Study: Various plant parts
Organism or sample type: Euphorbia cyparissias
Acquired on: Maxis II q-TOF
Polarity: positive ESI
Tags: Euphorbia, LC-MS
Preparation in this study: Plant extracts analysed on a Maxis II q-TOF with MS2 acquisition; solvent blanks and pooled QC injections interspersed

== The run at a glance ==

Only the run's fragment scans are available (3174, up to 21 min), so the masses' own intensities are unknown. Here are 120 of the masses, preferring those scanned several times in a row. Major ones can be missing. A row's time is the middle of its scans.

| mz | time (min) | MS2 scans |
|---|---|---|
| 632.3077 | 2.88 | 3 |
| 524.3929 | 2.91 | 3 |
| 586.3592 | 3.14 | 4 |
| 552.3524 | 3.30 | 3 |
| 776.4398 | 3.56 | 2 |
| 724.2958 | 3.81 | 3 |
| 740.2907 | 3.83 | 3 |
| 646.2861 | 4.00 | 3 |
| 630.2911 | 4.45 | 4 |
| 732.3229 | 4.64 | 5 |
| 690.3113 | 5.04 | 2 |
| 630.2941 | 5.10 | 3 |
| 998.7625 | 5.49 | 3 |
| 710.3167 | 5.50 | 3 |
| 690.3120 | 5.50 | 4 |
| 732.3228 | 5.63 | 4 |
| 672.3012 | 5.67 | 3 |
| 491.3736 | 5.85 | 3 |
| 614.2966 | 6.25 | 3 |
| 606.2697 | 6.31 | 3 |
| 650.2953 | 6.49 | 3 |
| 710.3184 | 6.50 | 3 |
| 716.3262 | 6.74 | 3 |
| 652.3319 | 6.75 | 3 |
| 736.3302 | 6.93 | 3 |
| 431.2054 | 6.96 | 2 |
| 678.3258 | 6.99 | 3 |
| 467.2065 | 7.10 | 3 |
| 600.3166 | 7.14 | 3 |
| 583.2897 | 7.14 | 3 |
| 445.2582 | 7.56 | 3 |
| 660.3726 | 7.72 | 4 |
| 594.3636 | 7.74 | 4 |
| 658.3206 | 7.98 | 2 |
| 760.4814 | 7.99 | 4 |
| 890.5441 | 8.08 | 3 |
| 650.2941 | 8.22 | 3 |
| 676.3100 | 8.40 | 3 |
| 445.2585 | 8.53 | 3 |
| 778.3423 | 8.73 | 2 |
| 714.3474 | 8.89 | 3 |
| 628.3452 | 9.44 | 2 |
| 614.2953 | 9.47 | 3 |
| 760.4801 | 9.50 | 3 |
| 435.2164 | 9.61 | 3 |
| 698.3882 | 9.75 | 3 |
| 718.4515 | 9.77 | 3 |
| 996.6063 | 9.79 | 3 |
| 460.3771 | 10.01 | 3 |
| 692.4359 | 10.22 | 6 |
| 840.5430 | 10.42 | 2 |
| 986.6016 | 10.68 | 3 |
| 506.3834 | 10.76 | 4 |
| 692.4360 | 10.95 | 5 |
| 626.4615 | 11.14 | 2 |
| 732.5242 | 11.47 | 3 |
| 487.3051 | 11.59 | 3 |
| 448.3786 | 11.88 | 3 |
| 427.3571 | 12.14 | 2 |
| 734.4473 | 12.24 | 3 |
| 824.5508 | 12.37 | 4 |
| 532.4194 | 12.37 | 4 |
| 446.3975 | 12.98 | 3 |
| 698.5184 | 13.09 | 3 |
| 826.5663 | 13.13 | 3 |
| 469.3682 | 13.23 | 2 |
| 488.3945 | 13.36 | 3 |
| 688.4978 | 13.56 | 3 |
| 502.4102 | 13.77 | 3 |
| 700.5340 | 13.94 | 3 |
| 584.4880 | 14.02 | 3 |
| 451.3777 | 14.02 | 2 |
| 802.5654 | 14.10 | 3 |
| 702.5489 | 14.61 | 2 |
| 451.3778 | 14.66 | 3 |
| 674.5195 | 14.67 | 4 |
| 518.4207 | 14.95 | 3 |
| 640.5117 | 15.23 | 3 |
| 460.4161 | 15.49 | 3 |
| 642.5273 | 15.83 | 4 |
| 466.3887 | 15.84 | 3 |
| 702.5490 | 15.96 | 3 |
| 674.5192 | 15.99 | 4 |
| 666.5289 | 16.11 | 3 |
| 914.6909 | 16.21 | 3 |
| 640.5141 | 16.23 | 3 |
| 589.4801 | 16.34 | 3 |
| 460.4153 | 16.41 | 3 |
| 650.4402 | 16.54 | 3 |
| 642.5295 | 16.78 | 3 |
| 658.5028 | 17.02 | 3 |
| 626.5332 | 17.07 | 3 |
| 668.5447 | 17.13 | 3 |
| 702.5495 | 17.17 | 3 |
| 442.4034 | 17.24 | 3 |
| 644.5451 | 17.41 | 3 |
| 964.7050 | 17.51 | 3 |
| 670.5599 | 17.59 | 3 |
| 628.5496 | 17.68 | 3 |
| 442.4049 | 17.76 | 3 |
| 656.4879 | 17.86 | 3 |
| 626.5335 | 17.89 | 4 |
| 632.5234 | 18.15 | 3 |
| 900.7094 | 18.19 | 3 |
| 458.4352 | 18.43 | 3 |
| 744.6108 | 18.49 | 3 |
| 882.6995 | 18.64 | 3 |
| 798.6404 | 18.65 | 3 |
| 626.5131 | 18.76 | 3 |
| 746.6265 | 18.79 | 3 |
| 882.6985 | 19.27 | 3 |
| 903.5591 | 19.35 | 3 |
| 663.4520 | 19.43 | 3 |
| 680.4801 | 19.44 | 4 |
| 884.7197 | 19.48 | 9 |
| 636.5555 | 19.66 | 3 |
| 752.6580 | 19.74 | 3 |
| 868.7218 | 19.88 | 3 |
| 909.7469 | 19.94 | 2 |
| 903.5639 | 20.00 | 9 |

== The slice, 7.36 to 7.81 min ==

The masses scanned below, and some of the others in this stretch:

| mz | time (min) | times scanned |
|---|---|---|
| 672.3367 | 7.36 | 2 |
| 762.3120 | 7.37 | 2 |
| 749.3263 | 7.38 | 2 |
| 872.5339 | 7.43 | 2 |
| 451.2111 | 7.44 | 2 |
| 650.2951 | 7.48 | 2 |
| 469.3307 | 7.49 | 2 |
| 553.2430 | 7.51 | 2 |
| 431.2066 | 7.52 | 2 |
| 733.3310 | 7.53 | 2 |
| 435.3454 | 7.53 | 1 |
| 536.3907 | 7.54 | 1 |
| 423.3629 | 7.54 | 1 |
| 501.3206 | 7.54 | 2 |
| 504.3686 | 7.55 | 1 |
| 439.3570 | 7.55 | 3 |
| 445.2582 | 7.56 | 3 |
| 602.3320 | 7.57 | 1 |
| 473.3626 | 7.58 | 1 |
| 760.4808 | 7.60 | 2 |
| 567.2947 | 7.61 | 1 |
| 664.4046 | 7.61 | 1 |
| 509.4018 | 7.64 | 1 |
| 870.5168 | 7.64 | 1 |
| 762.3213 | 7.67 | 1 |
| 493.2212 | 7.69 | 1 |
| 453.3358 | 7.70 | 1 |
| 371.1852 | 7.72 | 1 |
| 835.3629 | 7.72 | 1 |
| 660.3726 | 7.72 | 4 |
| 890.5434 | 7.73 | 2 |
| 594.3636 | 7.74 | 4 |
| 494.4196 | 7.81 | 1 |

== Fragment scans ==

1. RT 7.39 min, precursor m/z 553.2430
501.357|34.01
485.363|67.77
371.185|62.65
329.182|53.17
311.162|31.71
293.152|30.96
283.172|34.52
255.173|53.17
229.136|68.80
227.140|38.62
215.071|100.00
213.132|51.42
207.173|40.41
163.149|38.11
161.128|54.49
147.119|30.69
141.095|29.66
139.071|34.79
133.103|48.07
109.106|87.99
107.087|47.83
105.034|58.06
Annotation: Mass differences fit C12H20O10 to 229.136. Fragments with one fitting formula: 163.149 C12H19+.

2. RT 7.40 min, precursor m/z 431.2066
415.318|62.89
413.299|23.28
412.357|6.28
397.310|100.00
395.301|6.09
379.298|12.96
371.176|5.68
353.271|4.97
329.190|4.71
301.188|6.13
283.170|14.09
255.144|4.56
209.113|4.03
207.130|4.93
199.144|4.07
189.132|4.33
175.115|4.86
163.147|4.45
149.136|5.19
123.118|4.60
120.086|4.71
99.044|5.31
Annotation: Tentative composition C24H31O7+. This scan alone may not settle the call. Much of the strong signal is not assigned to this ion.

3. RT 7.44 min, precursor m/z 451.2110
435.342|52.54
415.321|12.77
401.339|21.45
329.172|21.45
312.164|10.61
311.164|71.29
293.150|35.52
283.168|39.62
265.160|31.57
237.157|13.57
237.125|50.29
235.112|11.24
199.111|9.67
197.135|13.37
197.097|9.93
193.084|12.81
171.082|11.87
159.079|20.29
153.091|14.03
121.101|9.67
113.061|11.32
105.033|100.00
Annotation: Tentative composition C27H31O6+.
Fragment ions: 105.033 C7H5O+; 113.061 C6H9O2+; 153.091 C9H13O2+; 159.079 C11H11O+; 171.082 C12H11O+; 193.084 C11H13O3+; 197.097 C14H13O+; 199.111 C14H15O+; 235.112 C17H15O+; 237.125 C17H17O+; 265.160 C19H21O+; 283.168 C19H23O2+; 293.150 C20H21O2+; 311.164 C20H23O3+; 329.172 C20H25O4+

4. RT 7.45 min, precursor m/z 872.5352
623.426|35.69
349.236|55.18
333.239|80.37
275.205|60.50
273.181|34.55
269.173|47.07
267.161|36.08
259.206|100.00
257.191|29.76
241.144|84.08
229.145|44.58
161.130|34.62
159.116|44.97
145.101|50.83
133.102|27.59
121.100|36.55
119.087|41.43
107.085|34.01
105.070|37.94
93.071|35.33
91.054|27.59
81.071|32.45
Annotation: Fragments with one fitting formula: 93.071 C7H9+, 81.071 C6H9+.

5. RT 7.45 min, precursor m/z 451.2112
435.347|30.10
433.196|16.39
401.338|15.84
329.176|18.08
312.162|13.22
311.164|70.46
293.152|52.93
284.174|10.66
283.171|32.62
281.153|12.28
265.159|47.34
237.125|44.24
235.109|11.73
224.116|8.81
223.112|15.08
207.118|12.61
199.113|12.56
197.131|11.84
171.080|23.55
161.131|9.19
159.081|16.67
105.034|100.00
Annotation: Tentative composition C27H31O6+.
Fragment ions: 105.034 C7H5O+; 159.081 C11H11O+; 161.131 C12H17+; 171.080 C12H11O+; 197.131 C15H17+; 199.113 C14H15O+; 207.118 C16H15+; 223.112 C16H15O+; 235.109 C17H15O+; 237.125 C17H17O+; 265.159 C19H21O+; 281.153 C19H21O2+; 283.171 C19H23O2+; 293.152 C20H21O2+; 311.164 C20H23O3+; 329.176 C20H25O4+; 433.196 C27H29O5+

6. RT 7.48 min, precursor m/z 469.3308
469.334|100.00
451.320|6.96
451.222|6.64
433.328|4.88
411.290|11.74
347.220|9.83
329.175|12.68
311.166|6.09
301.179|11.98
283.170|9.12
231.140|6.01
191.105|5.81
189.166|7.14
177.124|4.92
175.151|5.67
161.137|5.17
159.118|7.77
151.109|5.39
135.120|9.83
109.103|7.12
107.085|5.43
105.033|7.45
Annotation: Tentative composition C30H45O4+.
Fragment ions: 105.033 C7H5O+; 107.085 C8H11+; 109.103 C8H13+; 159.118 C12H15+; 191.105 C12H15O2+; 231.140 C15H19O2+; 283.170 C19H23O2+; 301.179 C19H25O3+; 311.166 C20H23O3+; 329.175 C20H25O4+; 347.220 C21H31O4+; 411.290 C27H39O3+; 451.320 C30H43O3+; 469.334 precursor

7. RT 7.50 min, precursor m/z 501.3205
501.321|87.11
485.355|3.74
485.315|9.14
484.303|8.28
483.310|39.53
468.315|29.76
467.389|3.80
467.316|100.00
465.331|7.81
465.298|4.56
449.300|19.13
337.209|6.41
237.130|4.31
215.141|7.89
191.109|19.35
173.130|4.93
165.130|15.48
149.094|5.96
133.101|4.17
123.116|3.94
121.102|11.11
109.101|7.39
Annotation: Tentative composition C30H45O6+.

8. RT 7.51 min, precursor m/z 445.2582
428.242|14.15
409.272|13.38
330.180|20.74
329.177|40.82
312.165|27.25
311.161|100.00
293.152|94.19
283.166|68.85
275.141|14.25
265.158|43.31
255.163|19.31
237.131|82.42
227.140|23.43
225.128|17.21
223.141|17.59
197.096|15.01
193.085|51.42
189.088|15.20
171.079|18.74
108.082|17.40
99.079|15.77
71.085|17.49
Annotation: The ion is C26H37O6+.
Fragment ions: 71.085 C5H11+; 99.079 C6H11O+; 171.079 C12H11O+; 193.085 C11H13O3+; 197.096 C14H13O+; 225.128 C16H17O+; 237.131 C10H21O6+; 265.158 C19H21O+; 283.166 C19H23O2+; 311.161 C20H23O3+; 329.177 C20H25O4+

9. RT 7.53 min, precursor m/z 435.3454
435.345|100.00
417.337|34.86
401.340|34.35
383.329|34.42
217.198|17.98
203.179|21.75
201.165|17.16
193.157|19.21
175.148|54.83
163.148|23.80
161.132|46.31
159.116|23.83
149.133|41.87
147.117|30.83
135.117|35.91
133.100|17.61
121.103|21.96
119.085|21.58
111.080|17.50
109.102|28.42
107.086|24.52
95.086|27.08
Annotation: The ion is C27H47O4+.
Fragment ions: 95.086 C7H11+; 107.086 C8H11+; 109.102 C8H13+; 111.080 C7H11O+; 119.085 C9H11+; 135.117 C10H15+; 147.117 C11H15+; 149.133 C11H17+; 159.116 C12H15+; 161.132 C12H17+; 163.148 C12H19+; 175.148 C13H19+; 193.157 C13H21O+; 201.165 C15H21+; 203.179 C15H23+; 417.337 C27H45O3+; 435.345 precursor

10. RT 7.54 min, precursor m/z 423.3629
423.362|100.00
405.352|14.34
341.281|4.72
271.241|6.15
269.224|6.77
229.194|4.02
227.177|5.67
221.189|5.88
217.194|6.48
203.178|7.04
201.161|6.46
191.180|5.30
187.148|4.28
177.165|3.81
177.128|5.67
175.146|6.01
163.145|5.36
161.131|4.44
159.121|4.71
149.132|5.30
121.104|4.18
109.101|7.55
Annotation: The ion is C30H47O+.
Fragment ions: 109.101 C8H13+; 149.132 C11H17+; 161.131 C12H17+; 175.146 C13H19+; 177.128 C12H17O+; 177.165 C13H21+; 187.148 C14H19+; 191.180 C14H23+; 201.161 C15H21+; 203.178 C15H23+; 217.194 C16H25+; 221.189 C15H25O+; 227.177 C17H23+; 229.194 C17H25+; 269.224 C20H29+; 271.241 C20H31+; 341.281 C24H37O+; 405.352 C30H45+; 423.362 precursor

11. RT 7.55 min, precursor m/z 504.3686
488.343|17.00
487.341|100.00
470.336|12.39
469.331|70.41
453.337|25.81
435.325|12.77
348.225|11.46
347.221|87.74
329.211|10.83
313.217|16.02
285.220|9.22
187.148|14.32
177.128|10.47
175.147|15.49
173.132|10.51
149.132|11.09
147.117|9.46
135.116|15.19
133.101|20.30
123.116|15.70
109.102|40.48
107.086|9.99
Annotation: C30H50NO5+; most likely C30H46O5 as [M+NH4]+. No structure assigned.
Fragment ions: 107.086 C8H11+; 109.102 C8H13+; 123.116 C9H15+; 135.116 C10H15+; 147.117 C11H15+; 149.132 C11H17+; 173.132 C13H17+; 175.147 C13H19+; 177.128 C12H17O+; 187.148 C14H19+; 285.220 C20H29O+; 313.217 C21H29O2+; 329.211 C21H29O3+; 347.221 C21H31O4+; 469.331 C30H45O4+; 487.341 C30H47O5+

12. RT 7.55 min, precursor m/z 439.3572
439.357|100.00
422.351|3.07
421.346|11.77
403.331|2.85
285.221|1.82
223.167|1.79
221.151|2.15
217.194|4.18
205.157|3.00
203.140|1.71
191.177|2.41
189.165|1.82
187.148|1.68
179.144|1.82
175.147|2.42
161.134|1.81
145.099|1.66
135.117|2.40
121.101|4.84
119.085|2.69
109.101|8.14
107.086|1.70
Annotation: The ion is C30H47O2+.
Fragment ions: 107.086 C8H11+; 109.101 C8H13+; 119.085 C9H11+; 135.117 C10H15+; 145.099 C11H13+; 175.147 C13H19+; 179.144 C12H19O+; 187.148 C14H19+; 189.165 C14H21+; 191.177 C14H23+; 203.140 C14H19O+; 205.157 C14H21O+; 217.194 C16H25+; 221.151 C14H21O2+; 223.167 C14H23O2+; 285.221 C20H29O+; 403.331 C30H43+; 421.346 C30H45O+; 439.357 precursor

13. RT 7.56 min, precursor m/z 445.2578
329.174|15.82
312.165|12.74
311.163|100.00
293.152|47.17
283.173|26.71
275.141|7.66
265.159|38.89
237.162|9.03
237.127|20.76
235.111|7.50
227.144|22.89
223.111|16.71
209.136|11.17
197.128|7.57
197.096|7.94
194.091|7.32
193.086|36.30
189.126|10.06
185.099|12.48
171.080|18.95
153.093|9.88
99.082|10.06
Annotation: The ion is C26H37O6+.
Fragment ions: 99.082 C6H11O+; 153.093 C9H13O2+; 171.080 C12H11O+; 189.126 C13H17O+; 193.086 C11H13O3+; 197.096 C14H13O+; 209.136 C9H21O5+; 223.111 C16H15O+; 227.144 C16H19O+; 235.111 C17H15O+; 237.127 C17H17O+; 237.162 C18H21+; 265.159 C19H21O+; 311.163 C20H23O3+; 329.174 C20H25O4+

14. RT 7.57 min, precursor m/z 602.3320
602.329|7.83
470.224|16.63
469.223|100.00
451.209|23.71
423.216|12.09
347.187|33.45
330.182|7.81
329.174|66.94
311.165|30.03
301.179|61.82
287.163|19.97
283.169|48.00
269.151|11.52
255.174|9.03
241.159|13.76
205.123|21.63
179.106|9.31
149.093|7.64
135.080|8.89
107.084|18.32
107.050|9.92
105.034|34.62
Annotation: The ion is C33H48NO9+.
Fragment ions: 105.034 C7H5O+; 107.050 C7H7O+; 107.084 C8H11+; 135.080 C9H11O+; 179.106 C11H15O2+; 205.123 C13H17O2+; 241.159 C17H21O+; 255.174 C18H23O+; 269.151 C18H21O2+; 283.169 C19H23O2+; 287.163 C18H23O3+; 301.179 C19H25O3+; 311.165 C20H23O3+; 329.174 C20H25O4+; 423.216 C26H31O5+; 469.223 C27H33O7+; 602.329 precursor

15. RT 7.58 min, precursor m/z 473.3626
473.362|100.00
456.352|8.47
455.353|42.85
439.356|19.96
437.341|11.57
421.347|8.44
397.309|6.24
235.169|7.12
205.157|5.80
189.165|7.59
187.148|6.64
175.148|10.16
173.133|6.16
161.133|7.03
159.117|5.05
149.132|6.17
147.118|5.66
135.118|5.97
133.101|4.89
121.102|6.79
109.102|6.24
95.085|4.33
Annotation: The ion is C30H49O4+.
Fragment ions: 95.085 C7H11+; 109.102 C8H13+; 135.118 C10H15+; 147.118 C11H15+; 149.132 C11H17+; 159.117 C12H15+; 161.133 C12H17+; 173.133 C13H17+; 175.148 C13H19+; 187.148 C14H19+; 189.165 C14H21+; 205.157 C14H21O+; 235.169 C15H23O2+; 397.309 C27H41O2+; 437.341 C30H45O2+; 455.353 C30H47O3+; 473.362 precursor

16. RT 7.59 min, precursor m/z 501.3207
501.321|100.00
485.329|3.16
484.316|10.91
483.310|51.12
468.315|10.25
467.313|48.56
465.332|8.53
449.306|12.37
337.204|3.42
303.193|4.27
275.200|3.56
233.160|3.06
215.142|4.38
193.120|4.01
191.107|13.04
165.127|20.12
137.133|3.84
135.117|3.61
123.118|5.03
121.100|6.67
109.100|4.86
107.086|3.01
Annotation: Tentative composition C30H45O6+. This scan alone may not settle the call.
Fragment ions: 107.086 C8H11+; 109.100 C8H13+; 123.118 C9H15+; 135.117 C10H15+; 137.133 C10H17+; 165.127 C11H17O+; 191.107 C12H15O2+; 193.120 C12H17O2+; 215.142 C15H19O+; 275.200 C18H27O2+; 303.193 C19H27O3+; 337.204 C19H29O5+; 483.310 C30H43O5+; 501.321 precursor

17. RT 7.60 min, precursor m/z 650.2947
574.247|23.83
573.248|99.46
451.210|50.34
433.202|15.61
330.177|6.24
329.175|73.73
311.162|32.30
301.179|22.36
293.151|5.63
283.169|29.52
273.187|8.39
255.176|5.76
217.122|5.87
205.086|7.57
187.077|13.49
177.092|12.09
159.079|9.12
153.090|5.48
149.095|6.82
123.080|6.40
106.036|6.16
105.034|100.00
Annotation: Ranked ion formulas (unconfirmed): C36H44NO10+ 0.13.

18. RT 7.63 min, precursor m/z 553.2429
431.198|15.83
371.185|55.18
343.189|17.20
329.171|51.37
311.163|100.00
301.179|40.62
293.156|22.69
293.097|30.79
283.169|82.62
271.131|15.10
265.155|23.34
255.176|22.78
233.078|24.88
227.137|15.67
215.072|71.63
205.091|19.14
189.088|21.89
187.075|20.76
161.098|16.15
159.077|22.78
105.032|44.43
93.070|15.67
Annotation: The ion is C31H37O9+.
Fragment ions: 93.070 C7H9+; 105.032 C7H5O+; 161.098 C11H13O+; 187.075 C12H11O2+; 189.088 C12H13O2+; 215.072 C13H11O3+; 233.078 C13H13O4+; 255.176 C18H23O+; 265.155 C19H21O+; 271.131 C17H19O3+; 283.169 C19H23O2+; 293.097 C22H13O+; 301.179 C19H25O3+; 311.163 C20H23O3+; 329.171 C20H25O4+; 343.189 C21H27O4+; 371.185 C22H27O5+

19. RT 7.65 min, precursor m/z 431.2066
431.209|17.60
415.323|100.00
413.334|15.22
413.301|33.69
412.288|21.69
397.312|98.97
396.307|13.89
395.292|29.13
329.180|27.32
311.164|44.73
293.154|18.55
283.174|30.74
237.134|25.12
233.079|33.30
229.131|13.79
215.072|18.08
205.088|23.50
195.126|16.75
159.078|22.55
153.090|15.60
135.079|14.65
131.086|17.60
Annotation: Tentative composition C24H31O7+. Much of the strong signal is not assigned to this ion.

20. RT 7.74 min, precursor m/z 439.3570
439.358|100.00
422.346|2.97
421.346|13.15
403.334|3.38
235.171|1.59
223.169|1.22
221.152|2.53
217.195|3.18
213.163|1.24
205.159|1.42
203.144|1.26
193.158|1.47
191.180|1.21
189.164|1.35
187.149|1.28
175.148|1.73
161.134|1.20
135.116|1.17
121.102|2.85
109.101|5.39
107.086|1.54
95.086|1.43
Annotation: The ion is C30H47O2+. May be an in-source fragment.
Fragment ions: 95.086 C7H11+; 107.086 C8H11+; 109.101 C8H13+; 135.116 C10H15+; 161.134 C12H17+; 175.148 C13H19+; 187.149 C14H19+; 189.164 C14H21+; 191.180 C14H23+; 193.158 C13H21O+; 203.144 C14H19O+; 205.159 C14H21O+; 213.163 C16H21+; 217.195 C16H25+; 221.152 C14H21O2+; 223.169 C14H23O2+; 235.171 C15H23O2+; 403.334 C30H43+; 421.346 C30H45O+; 439.358 precursor

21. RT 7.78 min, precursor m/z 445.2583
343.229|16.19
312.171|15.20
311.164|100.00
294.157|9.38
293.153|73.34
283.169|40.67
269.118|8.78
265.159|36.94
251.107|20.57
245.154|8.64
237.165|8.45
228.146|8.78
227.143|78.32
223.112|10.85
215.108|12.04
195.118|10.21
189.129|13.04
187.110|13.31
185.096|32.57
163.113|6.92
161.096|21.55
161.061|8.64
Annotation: Tentative composition C26H37O6+.
Fragment ions: 161.061 C10H9O2+; 161.096 C11H13O+; 163.113 C11H15O+; 185.096 C13H13O+; 187.110 C13H15O+; 189.129 C13H17O+; 195.118 C15H15+; 215.108 C14H15O2+; 223.112 C16H15O+; 227.143 C16H19O+; 237.165 C18H21+; 245.154 C16H21O2+; 265.159 C19H21O+; 269.118 C17H17O3+; 283.169 C19H23O2+; 311.164 C20H23O3+; 343.229 C22H31O3+

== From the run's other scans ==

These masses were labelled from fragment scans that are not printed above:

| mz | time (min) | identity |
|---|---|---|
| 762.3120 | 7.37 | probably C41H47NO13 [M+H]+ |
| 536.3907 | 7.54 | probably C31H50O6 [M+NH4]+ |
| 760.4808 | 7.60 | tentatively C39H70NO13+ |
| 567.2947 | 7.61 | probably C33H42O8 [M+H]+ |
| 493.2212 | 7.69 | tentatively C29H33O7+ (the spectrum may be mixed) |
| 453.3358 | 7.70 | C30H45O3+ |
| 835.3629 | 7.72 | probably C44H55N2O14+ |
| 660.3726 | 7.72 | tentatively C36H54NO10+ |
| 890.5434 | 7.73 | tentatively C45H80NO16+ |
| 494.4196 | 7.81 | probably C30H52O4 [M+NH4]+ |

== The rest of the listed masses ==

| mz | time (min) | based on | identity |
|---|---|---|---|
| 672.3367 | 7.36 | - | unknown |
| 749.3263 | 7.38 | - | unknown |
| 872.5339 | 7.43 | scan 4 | unknown |
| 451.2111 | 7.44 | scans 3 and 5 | tentatively C27H31O6+ |
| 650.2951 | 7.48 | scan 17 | unknown |
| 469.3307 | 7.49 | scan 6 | tentatively C30H45O4+ |
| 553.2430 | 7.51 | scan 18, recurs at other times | C31H37O9+ (perhaps background, or a peak's tail) |
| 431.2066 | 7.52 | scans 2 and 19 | tentatively C24H31O7+ (the spectrum may be mixed) |
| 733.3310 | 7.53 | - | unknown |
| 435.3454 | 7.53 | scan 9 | C27H47O4+ |
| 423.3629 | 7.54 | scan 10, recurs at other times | C30H47O+ (perhaps background, or a peak's tail) |
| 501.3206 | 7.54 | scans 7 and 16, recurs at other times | tentatively C30H45O6+ (perhaps background, or a peak's tail) |
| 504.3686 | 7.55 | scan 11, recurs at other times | probably C30H46O5 [M+NH4]+ (perhaps background, or a peak's tail) |
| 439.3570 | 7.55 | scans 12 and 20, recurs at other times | C30H47O2+ (perhaps background, or a peak's tail) |
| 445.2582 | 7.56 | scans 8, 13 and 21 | C26H37O6+ |
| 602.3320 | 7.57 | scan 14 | C33H48NO9+ |
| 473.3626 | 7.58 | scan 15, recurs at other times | C30H49O4+ (perhaps background, or a peak's tail) |
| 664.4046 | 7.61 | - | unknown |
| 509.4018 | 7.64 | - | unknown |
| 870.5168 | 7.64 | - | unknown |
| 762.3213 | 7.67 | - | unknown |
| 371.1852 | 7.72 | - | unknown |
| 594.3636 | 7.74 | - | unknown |